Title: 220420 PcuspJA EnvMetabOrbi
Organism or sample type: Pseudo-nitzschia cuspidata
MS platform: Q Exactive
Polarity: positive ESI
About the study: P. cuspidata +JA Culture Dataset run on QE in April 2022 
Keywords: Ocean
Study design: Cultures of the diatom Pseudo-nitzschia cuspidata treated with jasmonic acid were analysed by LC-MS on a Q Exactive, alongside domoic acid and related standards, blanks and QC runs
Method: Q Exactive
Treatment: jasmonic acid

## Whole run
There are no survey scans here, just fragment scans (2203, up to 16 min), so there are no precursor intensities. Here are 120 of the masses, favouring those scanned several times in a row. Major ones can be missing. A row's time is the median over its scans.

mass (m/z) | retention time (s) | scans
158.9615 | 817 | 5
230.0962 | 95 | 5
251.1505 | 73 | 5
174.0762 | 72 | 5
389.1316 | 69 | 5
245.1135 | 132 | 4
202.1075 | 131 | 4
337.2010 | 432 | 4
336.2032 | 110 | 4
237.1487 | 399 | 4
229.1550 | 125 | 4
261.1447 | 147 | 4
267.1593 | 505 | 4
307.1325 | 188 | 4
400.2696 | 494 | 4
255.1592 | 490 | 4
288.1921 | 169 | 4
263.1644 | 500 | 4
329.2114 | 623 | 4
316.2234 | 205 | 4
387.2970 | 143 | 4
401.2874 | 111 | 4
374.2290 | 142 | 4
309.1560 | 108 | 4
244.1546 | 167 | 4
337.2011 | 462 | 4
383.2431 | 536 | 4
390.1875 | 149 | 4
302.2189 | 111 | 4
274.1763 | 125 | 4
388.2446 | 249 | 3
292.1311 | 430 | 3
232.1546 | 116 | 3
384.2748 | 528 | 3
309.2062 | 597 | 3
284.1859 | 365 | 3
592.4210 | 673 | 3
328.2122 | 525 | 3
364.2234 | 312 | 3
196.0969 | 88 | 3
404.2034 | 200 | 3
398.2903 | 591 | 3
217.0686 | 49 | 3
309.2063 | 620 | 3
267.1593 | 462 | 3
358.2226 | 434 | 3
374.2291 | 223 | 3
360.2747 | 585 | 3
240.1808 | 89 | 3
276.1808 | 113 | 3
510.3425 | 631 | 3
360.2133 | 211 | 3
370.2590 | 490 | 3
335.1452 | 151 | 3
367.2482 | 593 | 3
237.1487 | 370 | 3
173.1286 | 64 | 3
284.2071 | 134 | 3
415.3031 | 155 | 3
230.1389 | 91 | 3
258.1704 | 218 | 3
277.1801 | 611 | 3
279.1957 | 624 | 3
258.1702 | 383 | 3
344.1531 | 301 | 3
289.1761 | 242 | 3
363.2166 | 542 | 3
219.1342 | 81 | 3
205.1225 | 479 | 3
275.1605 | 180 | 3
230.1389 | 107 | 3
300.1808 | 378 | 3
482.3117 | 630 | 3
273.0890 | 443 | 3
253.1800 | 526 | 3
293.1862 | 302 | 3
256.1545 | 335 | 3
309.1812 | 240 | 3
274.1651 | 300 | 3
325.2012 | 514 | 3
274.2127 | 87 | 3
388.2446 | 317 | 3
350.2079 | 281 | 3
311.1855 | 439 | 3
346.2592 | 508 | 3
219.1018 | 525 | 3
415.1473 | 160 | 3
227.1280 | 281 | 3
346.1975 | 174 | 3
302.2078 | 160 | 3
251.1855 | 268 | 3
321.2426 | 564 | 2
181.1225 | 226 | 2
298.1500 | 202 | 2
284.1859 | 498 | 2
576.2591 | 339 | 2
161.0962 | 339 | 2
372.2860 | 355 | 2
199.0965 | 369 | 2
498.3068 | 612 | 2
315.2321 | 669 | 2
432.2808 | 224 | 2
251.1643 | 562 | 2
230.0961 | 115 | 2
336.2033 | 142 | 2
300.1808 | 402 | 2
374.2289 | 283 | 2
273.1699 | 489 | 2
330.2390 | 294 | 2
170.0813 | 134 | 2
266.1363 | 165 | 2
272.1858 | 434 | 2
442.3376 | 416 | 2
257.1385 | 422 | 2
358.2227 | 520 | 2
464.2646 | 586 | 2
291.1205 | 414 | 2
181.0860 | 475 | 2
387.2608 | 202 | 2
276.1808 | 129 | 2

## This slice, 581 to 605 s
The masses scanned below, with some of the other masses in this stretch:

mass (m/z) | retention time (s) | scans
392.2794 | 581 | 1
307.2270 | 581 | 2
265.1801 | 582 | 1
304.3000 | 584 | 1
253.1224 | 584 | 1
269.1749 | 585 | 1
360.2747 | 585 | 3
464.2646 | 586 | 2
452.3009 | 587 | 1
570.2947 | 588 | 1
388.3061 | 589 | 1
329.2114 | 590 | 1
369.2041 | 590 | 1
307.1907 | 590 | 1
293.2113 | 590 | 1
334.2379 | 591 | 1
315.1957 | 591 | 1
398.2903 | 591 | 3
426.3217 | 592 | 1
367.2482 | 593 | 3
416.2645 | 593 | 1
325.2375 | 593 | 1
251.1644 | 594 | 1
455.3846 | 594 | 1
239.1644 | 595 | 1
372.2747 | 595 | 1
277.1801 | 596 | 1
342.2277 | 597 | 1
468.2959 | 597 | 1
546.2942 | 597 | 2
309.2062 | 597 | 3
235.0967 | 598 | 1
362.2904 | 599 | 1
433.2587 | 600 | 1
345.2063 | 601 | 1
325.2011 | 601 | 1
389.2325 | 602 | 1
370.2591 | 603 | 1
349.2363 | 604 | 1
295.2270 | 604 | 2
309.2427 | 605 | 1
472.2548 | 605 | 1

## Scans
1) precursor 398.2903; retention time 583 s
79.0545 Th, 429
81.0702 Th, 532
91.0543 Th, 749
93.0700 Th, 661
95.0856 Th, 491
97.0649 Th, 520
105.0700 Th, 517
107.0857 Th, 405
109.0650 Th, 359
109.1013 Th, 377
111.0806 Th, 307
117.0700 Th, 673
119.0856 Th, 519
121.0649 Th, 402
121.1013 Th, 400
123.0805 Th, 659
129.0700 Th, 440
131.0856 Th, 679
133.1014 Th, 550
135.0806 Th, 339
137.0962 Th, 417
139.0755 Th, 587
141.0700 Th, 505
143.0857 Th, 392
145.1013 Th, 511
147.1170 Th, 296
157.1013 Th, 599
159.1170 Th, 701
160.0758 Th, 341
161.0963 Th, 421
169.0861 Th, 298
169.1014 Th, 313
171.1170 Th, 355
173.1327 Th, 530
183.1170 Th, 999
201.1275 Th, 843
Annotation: Ion formula C22H40NO5+; adduct and structure open.
Assigned peaks:
201.1275: C14H17O+
183.1170: C14H15+
173.1327: C13H17+
171.1170: C13H15+
169.1014: C13H13+
169.0861: C9H13O3+
161.0963: C11H13O+
160.0758: C10H10NO+
159.1170: C12H15+
157.1013: C12H13+
147.1170: C11H15+
145.1013: C11H13+
143.0857: C11H11+
141.0700: C11H9+
139.0755: C8H11O2+
137.0962: C9H13O+
135.0806: C9H11O+
131.0856: C10H11+
129.0700: C10H9+
121.0649: C8H9O+
119.0856: C9H11+
117.0700: C9H9+
111.0806: C7H11O+
109.1013: C8H13+
109.0650: C7H9O+
107.0857: C8H11+
105.0700: C8H9+
97.0649: C6H9O+
95.0856: C7H11+
93.0700: C7H9+
91.0543: C7H7+
81.0702: C6H9+
79.0545: C6H7+

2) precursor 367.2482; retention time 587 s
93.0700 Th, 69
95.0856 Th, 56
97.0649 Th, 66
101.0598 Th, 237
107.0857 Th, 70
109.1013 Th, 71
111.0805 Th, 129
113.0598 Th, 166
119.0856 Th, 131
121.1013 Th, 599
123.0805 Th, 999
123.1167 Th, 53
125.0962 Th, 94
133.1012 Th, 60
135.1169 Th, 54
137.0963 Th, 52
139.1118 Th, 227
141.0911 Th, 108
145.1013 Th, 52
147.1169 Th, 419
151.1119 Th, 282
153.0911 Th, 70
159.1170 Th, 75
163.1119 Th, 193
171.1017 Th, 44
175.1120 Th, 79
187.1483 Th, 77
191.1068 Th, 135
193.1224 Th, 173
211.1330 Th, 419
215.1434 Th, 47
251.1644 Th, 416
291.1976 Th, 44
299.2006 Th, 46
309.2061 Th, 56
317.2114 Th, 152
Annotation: Ion formula C21H35O5+; adduct and structure open.
Assigned peaks:
317.2114: C20H29O3+
309.2061: C18H29O4+ (loss of C3H6O)
299.2006: C20H27O2+
251.1644: C15H23O3+
211.1330: C12H19O3+
193.1224: C12H17O2+
191.1068: C12H15O2+
187.1483: C14H19+
175.1120: C12H15O+
171.1017: C9H15O3+
163.1119: C11H15O+
159.1170: C12H15+
153.0911: C9H13O2+
151.1119: C10H15O+
147.1169: C11H15+
145.1013: C11H13+
141.0911: C8H13O2+
139.1118: C9H15O+
137.0963: C9H13O+
135.1169: C10H15+
125.0962: C8H13O+
123.1167: C9H15+
119.0856: C9H11+
113.0598: C6H9O2+
111.0805: C7H11O+
109.1013: C8H13+
107.0857: C8H11+
101.0598: C5H9O2+
97.0649: C6H9O+
95.0856: C7H11+
93.0700: C7H9+

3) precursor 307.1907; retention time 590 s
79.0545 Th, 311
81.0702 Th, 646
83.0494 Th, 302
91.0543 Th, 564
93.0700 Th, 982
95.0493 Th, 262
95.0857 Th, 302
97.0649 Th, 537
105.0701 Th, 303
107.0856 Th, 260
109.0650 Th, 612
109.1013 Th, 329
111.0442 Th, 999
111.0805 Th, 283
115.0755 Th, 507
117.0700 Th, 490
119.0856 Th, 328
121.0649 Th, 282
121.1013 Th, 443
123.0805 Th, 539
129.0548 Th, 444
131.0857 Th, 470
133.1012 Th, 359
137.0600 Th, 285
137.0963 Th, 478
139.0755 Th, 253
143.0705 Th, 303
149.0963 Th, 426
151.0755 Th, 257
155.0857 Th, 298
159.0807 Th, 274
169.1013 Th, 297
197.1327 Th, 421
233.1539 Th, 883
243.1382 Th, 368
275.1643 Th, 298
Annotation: Ion formula C18H27O4+; adduct and structure open.
Assigned peaks:
275.1643: C17H23O3+ (loss of CH4O)
243.1382: C16H19O2+
233.1539: C15H21O2+ (loss of C3H6O2)
197.1327: C15H17+
159.0807: C11H11O+
155.0857: C12H11+
151.0755: C9H11O2+
149.0963: C10H13O+
143.0705: C7H11O3+
139.0755: C8H11O2+
137.0963: C9H13O+
137.0600: C8H9O2+
131.0857: C10H11+
129.0548: C6H9O3+
121.0649: C8H9O+
119.0856: C9H11+
117.0700: C9H9+
115.0755: C6H11O2+
111.0805: C7H11O+
111.0442: C6H7O2+
109.1013: C8H13+
109.0650: C7H9O+
107.0856: C8H11+
105.0701: C8H9+
97.0649: C6H9O+
95.0857: C7H11+
95.0493: C6H7O+
93.0700: C7H9+
91.0543: C7H7+
83.0494: C5H7O+
81.0702: C6H9+
79.0545: C6H7+

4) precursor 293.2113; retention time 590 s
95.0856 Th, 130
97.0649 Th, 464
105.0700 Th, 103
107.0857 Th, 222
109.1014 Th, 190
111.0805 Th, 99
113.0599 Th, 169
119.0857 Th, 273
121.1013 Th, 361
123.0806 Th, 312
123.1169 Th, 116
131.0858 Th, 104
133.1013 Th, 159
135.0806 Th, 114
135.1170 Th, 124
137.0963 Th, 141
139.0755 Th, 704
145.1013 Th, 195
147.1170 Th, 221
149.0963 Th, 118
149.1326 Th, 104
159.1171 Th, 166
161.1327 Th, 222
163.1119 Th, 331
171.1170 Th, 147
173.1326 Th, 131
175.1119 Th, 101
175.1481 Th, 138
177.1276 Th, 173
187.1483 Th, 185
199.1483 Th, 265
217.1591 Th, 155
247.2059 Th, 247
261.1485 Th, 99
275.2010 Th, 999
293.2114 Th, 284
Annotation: Ion formula C18H29O3+; adduct and structure open.
Assigned peaks:
293.2114: C18H29O3+ precursor
275.2010: C18H27O2+ (loss of H2O)
247.2059: C17H27O+ (loss of CH2O2)
217.1591: C15H21O+ (loss of C3H8O2)
199.1483: C15H19+
187.1483: C14H19+
177.1276: C12H17O+
175.1481: C13H19+
175.1119: C12H15O+
173.1326: C13H17+
163.1119: C11H15O+
161.1327: C12H17+
159.1171: C12H15+
149.1326: C11H17+
149.0963: C10H13O+
147.1170: C11H15+
145.1013: C11H13+
139.0755: C8H11O2+
137.0963: C9H13O+
135.1170: C10H15+
135.0806: C9H11O+
131.0858: C10H11+
123.1169: C9H15+
119.0857: C9H11+
113.0599: C6H9O2+
111.0805: C7H11O+
109.1014: C8H13+
107.0857: C8H11+
105.0700: C8H9+
97.0649: C6H9O+
95.0856: C7H11+

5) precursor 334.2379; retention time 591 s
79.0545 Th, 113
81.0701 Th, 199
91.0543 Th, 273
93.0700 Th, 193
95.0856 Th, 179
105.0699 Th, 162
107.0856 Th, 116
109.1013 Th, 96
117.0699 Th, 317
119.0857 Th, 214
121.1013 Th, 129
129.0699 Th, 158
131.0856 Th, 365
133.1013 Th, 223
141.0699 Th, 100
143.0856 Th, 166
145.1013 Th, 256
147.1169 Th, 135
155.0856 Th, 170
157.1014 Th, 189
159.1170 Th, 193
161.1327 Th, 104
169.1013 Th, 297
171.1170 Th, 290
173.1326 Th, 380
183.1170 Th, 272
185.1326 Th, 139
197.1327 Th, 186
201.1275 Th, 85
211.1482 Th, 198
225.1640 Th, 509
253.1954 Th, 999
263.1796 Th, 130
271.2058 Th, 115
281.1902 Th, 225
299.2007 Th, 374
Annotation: C20H32NO3+; most likely C20H28O3 as [M+NH4]+. No structure assigned.
Assigned peaks:
299.2007: C20H27O2+ (loss of H2O + NH3)
281.1902: C20H25O+ (loss of 2 H2O + NH3)
271.2058: C19H27O+ (loss of CH5NO2)
263.1796: C20H23+
253.1954: C19H25+
225.1640: C17H21+
201.1275: C14H17O+
185.1326: C14H17+
183.1170: C14H15+
173.1326: C13H17+
171.1170: C13H15+
169.1013: C13H13+
161.1327: C12H17+
159.1170: C12H15+
157.1014: C12H13+
155.0856: C12H11+
147.1169: C11H15+
145.1013: C11H13+
143.0856: C11H11+
141.0699: C11H9+
131.0856: C10H11+
129.0699: C10H9+
119.0857: C9H11+
117.0699: C9H9+
109.1013: C8H13+
107.0856: C8H11+
105.0699: C8H9+
95.0856: C7H11+
93.0700: C7H9+
91.0543: C7H7+
81.0701: C6H9+
79.0545: C6H7+

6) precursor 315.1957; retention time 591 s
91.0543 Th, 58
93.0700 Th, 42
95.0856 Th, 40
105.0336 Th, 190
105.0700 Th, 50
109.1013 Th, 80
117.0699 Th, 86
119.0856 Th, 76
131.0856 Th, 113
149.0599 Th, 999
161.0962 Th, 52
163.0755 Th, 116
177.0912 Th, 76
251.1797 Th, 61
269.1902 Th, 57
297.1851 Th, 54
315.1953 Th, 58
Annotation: Ion formula C20H27O3+; adduct and structure open.
Assigned peaks:
315.1953: C20H27O3+ precursor
297.1851: C20H25O2+ (loss of H2O)
269.1902: C19H25O+ (loss of CH2O2)
251.1797: C19H23+ (loss of CH2O2 + H2O)
177.0912: C11H13O2+
163.0755: C10H11O2+
161.0962: C11H13O+
149.0599: C9H9O2+
131.0856: C10H11+
119.0856: C9H11+
117.0699: C9H9+
109.1013: C8H13+
105.0700: C8H9+
105.0336: C7H5O+
95.0856: C7H11+
93.0700: C7H9+
91.0543: C7H7+

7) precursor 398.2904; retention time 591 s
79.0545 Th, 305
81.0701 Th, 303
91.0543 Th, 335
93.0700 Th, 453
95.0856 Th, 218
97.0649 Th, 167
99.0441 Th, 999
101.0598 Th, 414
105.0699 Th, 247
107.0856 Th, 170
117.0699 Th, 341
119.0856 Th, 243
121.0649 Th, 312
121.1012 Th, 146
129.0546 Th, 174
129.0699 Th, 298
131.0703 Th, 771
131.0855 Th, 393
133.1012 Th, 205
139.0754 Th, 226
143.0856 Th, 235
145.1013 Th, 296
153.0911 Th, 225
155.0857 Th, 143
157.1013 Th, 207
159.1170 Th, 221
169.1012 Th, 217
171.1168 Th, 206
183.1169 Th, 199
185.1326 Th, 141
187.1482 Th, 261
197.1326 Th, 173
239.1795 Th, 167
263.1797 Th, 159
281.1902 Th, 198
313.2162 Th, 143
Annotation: C22H40NO5+; most likely C22H36O5 as [M+NH4]+. No structure assigned.
Assigned peaks:
313.2162: C21H29O2+
281.1902: C20H25O+
197.1326: C15H17+
187.1482: C14H19+
185.1326: C14H17+
183.1169: C14H15+
171.1168: C13H15+
169.1012: C13H13+
159.1170: C12H15+
157.1013: C12H13+
155.0857: C12H11+
153.0911: C9H13O2+
145.1013: C11H13+
143.0856: C11H11+
139.0754: C8H11O2+
131.0855: C10H11+
131.0703: C6H11O3+
129.0699: C10H9+
129.0546: C6H9O3+
121.0649: C8H9O+
119.0856: C9H11+
117.0699: C9H9+
107.0856: C8H11+
105.0699: C8H9+
101.0598: C5H9O2+
99.0441: C5H7O2+
97.0649: C6H9O+
95.0856: C7H11+
93.0700: C7H9+
91.0543: C7H7+
81.0701: C6H9+
79.0545: C6H7+

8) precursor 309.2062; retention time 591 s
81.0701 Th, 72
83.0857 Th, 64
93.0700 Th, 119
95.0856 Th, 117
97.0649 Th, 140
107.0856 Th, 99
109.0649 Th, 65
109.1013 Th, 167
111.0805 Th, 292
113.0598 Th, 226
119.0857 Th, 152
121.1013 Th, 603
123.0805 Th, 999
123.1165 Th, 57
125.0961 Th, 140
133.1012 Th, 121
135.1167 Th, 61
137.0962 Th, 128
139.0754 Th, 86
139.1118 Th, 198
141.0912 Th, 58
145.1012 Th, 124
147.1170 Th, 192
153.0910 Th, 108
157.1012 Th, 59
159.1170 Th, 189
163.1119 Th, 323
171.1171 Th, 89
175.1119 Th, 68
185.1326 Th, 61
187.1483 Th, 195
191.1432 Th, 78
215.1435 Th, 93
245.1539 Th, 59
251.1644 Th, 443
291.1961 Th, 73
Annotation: Ion formula C18H29O4+; adduct and structure open.
Assigned peaks:
291.1961: C18H27O3+ (loss of H2O)
251.1644: C15H23O3+ (loss of C3H6O)
245.1539: C16H21O2+
215.1435: C15H19O+
191.1432: C13H19O+
187.1483: C14H19+
175.1119: C12H15O+
163.1119: C11H15O+
159.1170: C12H15+
157.1012: C12H13+
153.0910: C9H13O2+
147.1170: C11H15+
145.1012: C11H13+
141.0912: C8H13O2+
139.1118: C9H15O+
139.0754: C8H11O2+
137.0962: C9H13O+
135.1167: C10H15+
125.0961: C8H13O+
123.1165: C9H15+
119.0857: C9H11+
113.0598: C6H9O2+
111.0805: C7H11O+
109.1013: C8H13+
109.0649: C7H9O+
107.0856: C8H11+
97.0649: C6H9O+
95.0856: C7H11+
93.0700: C7H9+
83.0857: C6H11+
81.0701: C6H9+

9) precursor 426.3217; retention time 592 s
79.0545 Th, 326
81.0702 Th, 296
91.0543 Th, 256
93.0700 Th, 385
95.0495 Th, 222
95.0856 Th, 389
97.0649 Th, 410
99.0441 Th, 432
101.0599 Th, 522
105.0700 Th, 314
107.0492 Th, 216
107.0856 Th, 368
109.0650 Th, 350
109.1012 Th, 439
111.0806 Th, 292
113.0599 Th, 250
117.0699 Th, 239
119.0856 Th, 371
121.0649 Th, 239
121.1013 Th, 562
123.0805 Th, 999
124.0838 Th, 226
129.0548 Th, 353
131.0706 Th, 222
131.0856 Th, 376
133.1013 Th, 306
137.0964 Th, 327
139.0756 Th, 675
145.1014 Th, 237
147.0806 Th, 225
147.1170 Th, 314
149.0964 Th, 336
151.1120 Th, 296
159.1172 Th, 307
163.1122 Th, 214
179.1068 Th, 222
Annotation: C24H44NO5+; most likely C24H40O5 as [M+NH4]+. No structure assigned.
Assigned peaks:
179.1068: C11H15O2+
163.1122: C11H15O+
159.1172: C12H15+
151.1120: C10H15O+
149.0964: C10H13O+
147.1170: C11H15+
147.0806: C10H11O+
145.1014: C11H13+
139.0756: C8H11O2+
137.0964: C9H13O+
131.0856: C10H11+
131.0706: C6H11O3+
129.0548: C6H9O3+
121.0649: C8H9O+
119.0856: C9H11+
117.0699: C9H9+
113.0599: C6H9O2+
111.0806: C7H11O+
109.1012: C8H13+
109.0650: C7H9O+
107.0856: C8H11+
107.0492: C7H7O+
105.0700: C8H9+
101.0599: C5H9O2+
99.0441: C5H7O2+
97.0649: C6H9O+
95.0856: C7H11+
95.0495: C6H7O+
93.0700: C7H9+
91.0543: C7H7+
81.0702: C6H9+
79.0545: C6H7+

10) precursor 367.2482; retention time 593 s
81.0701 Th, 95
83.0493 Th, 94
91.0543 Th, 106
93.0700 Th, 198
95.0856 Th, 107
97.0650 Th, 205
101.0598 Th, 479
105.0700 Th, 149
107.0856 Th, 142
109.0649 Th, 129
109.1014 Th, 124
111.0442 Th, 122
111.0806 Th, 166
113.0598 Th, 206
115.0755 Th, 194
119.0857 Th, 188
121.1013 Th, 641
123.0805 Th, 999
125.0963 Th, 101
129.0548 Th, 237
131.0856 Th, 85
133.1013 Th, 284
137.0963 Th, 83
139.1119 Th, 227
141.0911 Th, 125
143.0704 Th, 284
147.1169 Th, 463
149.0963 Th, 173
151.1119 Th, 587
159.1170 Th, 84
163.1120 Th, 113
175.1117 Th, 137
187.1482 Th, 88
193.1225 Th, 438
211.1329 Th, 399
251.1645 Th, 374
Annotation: Ion formula C21H35O5+; adduct and structure open.
Assigned peaks:
251.1645: C15H23O3+
211.1329: C12H19O3+
193.1225: C12H17O2+
187.1482: C14H19+
175.1117: C12H15O+
163.1120: C11H15O+
159.1170: C12H15+
151.1119: C10H15O+
149.0963: C10H13O+
147.1169: C11H15+
143.0704: C7H11O3+
141.0911: C8H13O2+
139.1119: C9H15O+
137.0963: C9H13O+
131.0856: C10H11+
129.0548: C6H9O3+
125.0963: C8H13O+
119.0857: C9H11+
115.0755: C6H11O2+
113.0598: C6H9O2+
111.0806: C7H11O+
111.0442: C6H7O2+
109.1014: C8H13+
109.0649: C7H9O+
107.0856: C8H11+
105.0700: C8H9+
101.0598: C5H9O2+
97.0650: C6H9O+
95.0856: C7H11+
93.0700: C7H9+
91.0543: C7H7+
83.0493: C5H7O+
81.0701: C6H9+

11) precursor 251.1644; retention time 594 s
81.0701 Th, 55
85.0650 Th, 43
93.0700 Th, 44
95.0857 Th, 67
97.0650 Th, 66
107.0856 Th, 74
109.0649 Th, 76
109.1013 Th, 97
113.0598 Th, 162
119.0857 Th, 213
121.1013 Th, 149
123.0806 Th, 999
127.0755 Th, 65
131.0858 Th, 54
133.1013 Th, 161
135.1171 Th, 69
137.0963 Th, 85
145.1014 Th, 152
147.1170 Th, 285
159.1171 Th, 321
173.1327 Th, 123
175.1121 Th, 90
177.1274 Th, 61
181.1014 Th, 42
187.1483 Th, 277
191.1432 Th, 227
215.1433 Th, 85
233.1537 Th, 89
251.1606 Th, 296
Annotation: Ion formula C15H23O3+; adduct and structure open.
Assigned peaks:
233.1537: C15H21O2+ (loss of H2O)
215.1433: C15H19O+ (loss of 2 H2O)
191.1432: C13H19O+ (loss of C2H4O2)
187.1483: C14H19+ (loss of CH2O2 + H2O)
181.1014: C14H13+
177.1274: C12H17O+ (loss of C3H6O2)
175.1121: C12H15O+ (loss of C3H8O2)
173.1327: C13H17+ (loss of C2H6O3)
159.1171: C12H15+ (loss of C3H8O3)
147.1170: C11H15+
145.1014: C11H13+
137.0963: C9H13O+
135.1171: C10H15+
131.0858: C10H11+
127.0755: C7H11O2+
119.0857: C9H11+
113.0598: C6H9O2+
109.1013: C8H13+
109.0649: C7H9O+
107.0856: C8H11+
97.0650: C6H9O+
95.0857: C7H11+
93.0700: C7H9+
85.0650: C5H9O+
81.0701: C6H9+

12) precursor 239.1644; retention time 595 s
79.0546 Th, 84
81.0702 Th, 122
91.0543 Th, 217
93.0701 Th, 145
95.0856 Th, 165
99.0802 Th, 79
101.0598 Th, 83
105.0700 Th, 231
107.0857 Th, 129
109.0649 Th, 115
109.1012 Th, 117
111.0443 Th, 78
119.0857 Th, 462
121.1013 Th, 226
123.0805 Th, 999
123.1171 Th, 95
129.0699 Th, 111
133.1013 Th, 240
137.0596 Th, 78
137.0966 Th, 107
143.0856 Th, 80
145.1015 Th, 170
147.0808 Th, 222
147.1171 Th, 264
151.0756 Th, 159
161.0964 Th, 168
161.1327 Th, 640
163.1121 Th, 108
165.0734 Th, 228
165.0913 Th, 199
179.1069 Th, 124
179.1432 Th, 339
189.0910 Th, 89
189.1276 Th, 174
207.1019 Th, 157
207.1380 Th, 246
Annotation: Ion formula C14H23O3+; adduct and structure open.
Assigned peaks:
207.1380: C13H19O2+ (loss of CH4O)
189.1276: C13H17O+
179.1432: C12H19O+ (loss of C2H4O2)
179.1069: C11H15O2+ (loss of C3H8O)
165.0913: C10H13O2+ (loss of C4H10O)
163.1121: C11H15O+ (loss of C3H8O2)
161.1327: C12H17+ (loss of C2H6O3)
161.0964: C11H13O+
151.0756: C9H11O2+ (loss of C5H12O)
147.1171: C11H15+ (loss of C3H8O3)
145.1015: C11H13+
143.0856: C11H11+
137.0966: C9H13O+
137.0596: C8H9O2+
129.0699: C10H9+
123.1171: C9H15+
119.0857: C9H11+
111.0443: C6H7O2+
109.1012: C8H13+
109.0649: C7H9O+
107.0857: C8H11+
105.0700: C8H9+
101.0598: C5H9O2+
99.0802: C6H11O+
95.0856: C7H11+
93.0701: C7H9+
91.0543: C7H7+
81.0702: C6H9+
79.0546: C6H7+

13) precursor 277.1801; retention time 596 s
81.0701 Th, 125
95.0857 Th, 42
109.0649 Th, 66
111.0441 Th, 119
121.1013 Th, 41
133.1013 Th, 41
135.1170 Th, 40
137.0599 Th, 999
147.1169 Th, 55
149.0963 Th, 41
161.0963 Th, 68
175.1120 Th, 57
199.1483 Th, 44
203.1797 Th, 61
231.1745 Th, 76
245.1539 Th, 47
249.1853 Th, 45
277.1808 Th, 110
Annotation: Ion formula C17H25O3+; adduct and structure open.
Assigned peaks:
277.1808: C17H25O3+ precursor
249.1853: C16H25O2+ (loss of CO)
245.1539: C16H21O2+ (loss of CH4O)
231.1745: C16H23O+ (loss of CH2O2)
203.1797: C15H23+ (loss of C2H2O3)
199.1483: C15H19+ (loss of C2H6O3)
175.1120: C12H15O+
161.0963: C11H13O+
149.0963: C10H13O+
147.1169: C11H15+
137.0599: C8H9O2+
135.1170: C10H15+
111.0441: C6H7O2+
109.0649: C7H9O+
95.0857: C7H11+
81.0701: C6H9+

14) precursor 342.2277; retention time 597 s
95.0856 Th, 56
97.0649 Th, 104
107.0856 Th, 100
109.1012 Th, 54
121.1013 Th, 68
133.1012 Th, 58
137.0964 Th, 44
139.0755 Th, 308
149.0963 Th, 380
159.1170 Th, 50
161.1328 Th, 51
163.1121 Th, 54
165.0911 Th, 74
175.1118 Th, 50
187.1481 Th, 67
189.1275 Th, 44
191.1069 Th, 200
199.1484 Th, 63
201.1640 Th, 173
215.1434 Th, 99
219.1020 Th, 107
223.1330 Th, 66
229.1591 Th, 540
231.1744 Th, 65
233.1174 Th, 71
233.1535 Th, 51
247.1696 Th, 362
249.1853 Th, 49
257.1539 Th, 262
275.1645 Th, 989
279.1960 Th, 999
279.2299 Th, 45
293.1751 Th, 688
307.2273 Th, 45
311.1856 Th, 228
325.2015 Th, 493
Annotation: C18H32NO5+; most likely C18H28O5 as [M+NH4]+. No structure assigned.
Assigned peaks:
325.2015: C18H29O5+ (loss of NH3)
311.1856: C17H27O5+ (loss of CH5N)
293.1751: C17H25O4+
279.1960: C17H27O3+ (loss of CH5NO2)
275.1645: C17H23O3+
257.1539: C17H21O2+
249.1853: C16H25O2+ (loss of C2H7NO3)
247.1696: C16H23O2+
233.1535: C15H21O2+
231.1744: C16H23O+
229.1591: C16H21O+
223.1330: C13H19O3+
215.1434: C15H19O+
201.1640: C15H21+
199.1484: C15H19+
187.1481: C14H19+
175.1118: C12H15O+
165.0911: C10H13O2+
163.1121: C11H15O+
161.1328: C12H17+
159.1170: C12H15+
149.0963: C10H13O+
139.0755: C8H11O2+
137.0964: C9H13O+
109.1012: C8H13+
107.0856: C8H11+
97.0649: C6H9O+
95.0856: C7H11+

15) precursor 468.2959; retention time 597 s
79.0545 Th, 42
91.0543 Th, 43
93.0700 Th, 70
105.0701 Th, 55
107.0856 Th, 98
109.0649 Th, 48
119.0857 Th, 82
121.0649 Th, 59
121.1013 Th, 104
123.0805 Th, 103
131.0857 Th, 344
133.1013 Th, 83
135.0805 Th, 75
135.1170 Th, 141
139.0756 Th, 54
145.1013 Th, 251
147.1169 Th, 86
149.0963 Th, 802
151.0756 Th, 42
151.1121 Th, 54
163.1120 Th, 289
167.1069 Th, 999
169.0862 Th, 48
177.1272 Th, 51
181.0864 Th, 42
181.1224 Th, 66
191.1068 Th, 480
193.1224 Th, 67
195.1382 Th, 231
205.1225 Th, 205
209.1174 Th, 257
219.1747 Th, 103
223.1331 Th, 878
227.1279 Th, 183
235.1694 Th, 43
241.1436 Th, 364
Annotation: C25H42NO7+; most likely C25H38O7 as [M+NH4]+. No structure assigned.
Assigned peaks:
241.1436: C13H21O4+
235.1694: C15H23O2+
227.1279: C12H19O4+
223.1331: C13H19O3+
219.1747: C15H23O+
209.1174: C12H17O3+
205.1225: C13H17O2+
195.1382: C12H19O2+
193.1224: C12H17O2+
191.1068: C12H15O2+
181.1224: C11H17O2+
181.0864: C10H13O3+
177.1272: C12H17O+
169.0862: C9H13O3+
167.1069: C10H15O2+
163.1120: C11H15O+
151.1121: C10H15O+
151.0756: C9H11O2+
149.0963: C10H13O+
147.1169: C11H15+
145.1013: C11H13+
139.0756: C8H11O2+
135.1170: C10H15+
135.0805: C9H11O+
131.0857: C10H11+
121.0649: C8H9O+
119.0857: C9H11+
109.0649: C7H9O+
107.0856: C8H11+
105.0701: C8H9+
93.0700: C7H9+
91.0543: C7H7+
79.0545: C6H7+

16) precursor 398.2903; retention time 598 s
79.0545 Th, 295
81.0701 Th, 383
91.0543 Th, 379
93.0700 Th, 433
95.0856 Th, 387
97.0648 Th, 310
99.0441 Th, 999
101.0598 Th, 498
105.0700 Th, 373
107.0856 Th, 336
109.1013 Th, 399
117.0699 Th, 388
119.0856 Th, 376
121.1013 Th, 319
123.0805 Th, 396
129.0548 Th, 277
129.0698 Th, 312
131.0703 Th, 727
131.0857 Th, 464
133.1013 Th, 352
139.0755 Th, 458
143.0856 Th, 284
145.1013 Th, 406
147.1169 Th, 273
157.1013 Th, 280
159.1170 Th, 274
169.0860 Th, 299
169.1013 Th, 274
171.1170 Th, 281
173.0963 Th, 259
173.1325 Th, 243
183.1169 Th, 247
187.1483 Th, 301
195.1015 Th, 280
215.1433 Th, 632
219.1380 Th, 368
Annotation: C22H40NO5+; most likely C22H36O5 as [M+NH4]+. No structure assigned.
Assigned peaks:
215.1433: C15H19O+
195.1015: C11H15O3+
187.1483: C14H19+
183.1169: C14H15+
173.1325: C13H17+
173.0963: C12H13O+
171.1170: C13H15+
169.1013: C13H13+
169.0860: C9H13O3+
159.1170: C12H15+
157.1013: C12H13+
147.1169: C11H15+
145.1013: C11H13+
143.0856: C11H11+
139.0755: C8H11O2+
131.0857: C10H11+
131.0703: C6H11O3+
129.0698: C10H9+
129.0548: C6H9O3+
119.0856: C9H11+
117.0699: C9H9+
109.1013: C8H13+
107.0856: C8H11+
105.0700: C8H9+
101.0598: C5H9O2+
99.0441: C5H7O2+
97.0648: C6H9O+
95.0856: C7H11+
93.0700: C7H9+
91.0543: C7H7+
81.0701: C6H9+
79.0545: C6H7+

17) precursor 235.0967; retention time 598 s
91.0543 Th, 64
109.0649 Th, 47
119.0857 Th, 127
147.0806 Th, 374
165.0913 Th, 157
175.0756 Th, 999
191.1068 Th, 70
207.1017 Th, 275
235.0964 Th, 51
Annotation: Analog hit: 5-Methylmellein | Cc1ccc(O)c2c1CC(C)OC2=O | [M+H]+ | delta +42.0106 | +C2H2O. Likely C13H14O4, observed as [M+H]+. Likely change: an acetyl group added. The link is tentative.
Assigned peaks:
235.0964: C13H15O4+ precursor
207.1017: C12H15O3+ (loss of CO)
175.0756: C11H11O2+ (loss of C2H4O2)
165.0913: C10H13O2+ (loss of C3H2O2)
147.0806: C10H11O+ (loss of C3H4O3)
119.0857: C9H11+
91.0543: C7H7+

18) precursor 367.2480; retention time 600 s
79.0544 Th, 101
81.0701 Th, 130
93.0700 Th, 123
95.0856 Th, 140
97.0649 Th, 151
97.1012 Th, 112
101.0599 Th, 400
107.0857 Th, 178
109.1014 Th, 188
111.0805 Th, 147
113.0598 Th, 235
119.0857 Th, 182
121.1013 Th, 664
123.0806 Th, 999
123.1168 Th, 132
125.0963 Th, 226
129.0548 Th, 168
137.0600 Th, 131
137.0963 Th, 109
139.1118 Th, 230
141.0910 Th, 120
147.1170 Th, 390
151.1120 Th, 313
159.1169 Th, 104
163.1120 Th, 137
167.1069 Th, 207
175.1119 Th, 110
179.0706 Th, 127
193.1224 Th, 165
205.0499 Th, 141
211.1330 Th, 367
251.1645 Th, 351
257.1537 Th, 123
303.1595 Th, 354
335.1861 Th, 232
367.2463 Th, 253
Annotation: Ion formula C21H35O5+; adduct and structure open.
Assigned peaks:
367.2463: C21H35O5+ precursor
251.1645: C15H23O3+
211.1330: C12H19O3+
193.1224: C12H17O2+
179.0706: C10H11O3+
175.1119: C12H15O+
167.1069: C10H15O2+
163.1120: C11H15O+
159.1169: C12H15+
151.1120: C10H15O+
147.1170: C11H15+
141.0910: C8H13O2+
139.1118: C9H15O+
137.0963: C9H13O+
137.0600: C8H9O2+
129.0548: C6H9O3+
125.0963: C8H13O+
123.1168: C9H15+
119.0857: C9H11+
113.0598: C6H9O2+
111.0805: C7H11O+
109.1014: C8H13+
107.0857: C8H11+
101.0599: C5H9O2+
97.1012: C7H13+
97.0649: C6H9O+
95.0856: C7H11+
93.0700: C7H9+
81.0701: C6H9+
79.0544: C6H7+

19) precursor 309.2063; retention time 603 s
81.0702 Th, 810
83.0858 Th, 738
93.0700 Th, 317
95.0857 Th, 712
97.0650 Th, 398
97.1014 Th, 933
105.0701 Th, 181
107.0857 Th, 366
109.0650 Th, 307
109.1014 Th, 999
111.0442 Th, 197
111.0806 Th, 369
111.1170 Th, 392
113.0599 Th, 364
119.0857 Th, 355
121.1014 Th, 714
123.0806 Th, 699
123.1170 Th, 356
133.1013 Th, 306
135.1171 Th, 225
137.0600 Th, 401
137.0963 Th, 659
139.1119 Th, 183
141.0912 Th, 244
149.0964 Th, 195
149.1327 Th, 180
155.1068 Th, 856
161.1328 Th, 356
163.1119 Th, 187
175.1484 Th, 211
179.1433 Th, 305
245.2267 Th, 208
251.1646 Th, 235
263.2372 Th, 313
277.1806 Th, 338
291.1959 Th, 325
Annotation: Ion formula C18H29O4+; adduct and structure open.
Assigned peaks:
291.1959: C18H27O3+ (loss of H2O)
277.1806: C17H25O3+ (loss of CH4O)
251.1646: C15H23O3+ (loss of C3H6O)
179.1433: C12H19O+
175.1484: C13H19+
163.1119: C11H15O+
161.1328: C12H17+
155.1068: C9H15O2+
149.1327: C11H17+
149.0964: C10H13O+
141.0912: C8H13O2+
139.1119: C9H15O+
137.0963: C9H13O+
137.0600: C8H9O2+
135.1171: C10H15+
123.1170: C9H15+
119.0857: C9H11+
113.0599: C6H9O2+
111.1170: C8H15+
111.0806: C7H11O+
111.0442: C6H7O2+
109.1014: C8H13+
109.0650: C7H9O+
107.0857: C8H11+
105.0701: C8H9+
97.1014: C7H13+
97.0650: C6H9O+
95.0857: C7H11+
93.0700: C7H9+
83.0858: C6H11+
81.0702: C6H9+

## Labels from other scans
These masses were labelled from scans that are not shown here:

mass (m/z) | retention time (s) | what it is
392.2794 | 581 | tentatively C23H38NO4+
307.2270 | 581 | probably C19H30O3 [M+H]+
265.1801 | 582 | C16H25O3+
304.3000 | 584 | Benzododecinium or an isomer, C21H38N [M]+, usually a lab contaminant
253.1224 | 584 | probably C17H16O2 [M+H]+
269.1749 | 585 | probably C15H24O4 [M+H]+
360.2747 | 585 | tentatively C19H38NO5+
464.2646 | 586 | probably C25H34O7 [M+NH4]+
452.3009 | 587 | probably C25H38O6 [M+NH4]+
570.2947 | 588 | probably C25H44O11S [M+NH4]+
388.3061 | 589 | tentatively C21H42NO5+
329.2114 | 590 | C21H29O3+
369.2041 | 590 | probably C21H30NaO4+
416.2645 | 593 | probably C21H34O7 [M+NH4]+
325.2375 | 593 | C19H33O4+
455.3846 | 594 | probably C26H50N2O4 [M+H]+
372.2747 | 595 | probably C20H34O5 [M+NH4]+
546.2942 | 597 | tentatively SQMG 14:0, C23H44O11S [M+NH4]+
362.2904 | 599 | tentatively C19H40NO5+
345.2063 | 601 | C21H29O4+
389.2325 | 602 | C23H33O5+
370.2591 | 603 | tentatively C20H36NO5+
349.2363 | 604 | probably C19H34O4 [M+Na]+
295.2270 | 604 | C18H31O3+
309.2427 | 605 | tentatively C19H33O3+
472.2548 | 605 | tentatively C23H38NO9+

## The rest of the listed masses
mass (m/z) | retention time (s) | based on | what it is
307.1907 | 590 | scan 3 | C18H27O4+
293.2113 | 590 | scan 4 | C18H29O3+
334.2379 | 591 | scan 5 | probably C20H28O3 [M+NH4]+
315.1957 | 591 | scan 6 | C20H27O3+
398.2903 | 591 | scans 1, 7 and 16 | probably C22H36O5 [M+NH4]+
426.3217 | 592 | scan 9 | probably C24H40O5 [M+NH4]+
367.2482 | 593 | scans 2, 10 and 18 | C21H35O5+
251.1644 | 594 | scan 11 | C15H23O3+
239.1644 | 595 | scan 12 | C14H23O3+
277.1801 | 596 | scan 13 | C17H25O3+
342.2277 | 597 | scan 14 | probably C18H28O5 [M+NH4]+
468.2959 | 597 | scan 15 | probably C25H38O7 [M+NH4]+
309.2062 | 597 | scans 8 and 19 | C18H29O4+
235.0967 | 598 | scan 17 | probably C13H14O4 [M+H]+
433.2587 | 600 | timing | probably [M+H-H2O]+ of the molecule that gives 468.2959 (C25H38O7)
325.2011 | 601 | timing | probably [M+H]+ of the molecule that gives 342.2277 (C18H28O5)

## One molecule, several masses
- At 597 s, 2 masses probably come from one molecule, C18H28O5: 342.2277 [M+NH4]+ and 325.2011 [M+H]+.
- At 597 s, 2 masses probably come from one molecule, C25H38O7: 468.2959 [M+NH4]+ and 433.2587 [M+H-H2O]+.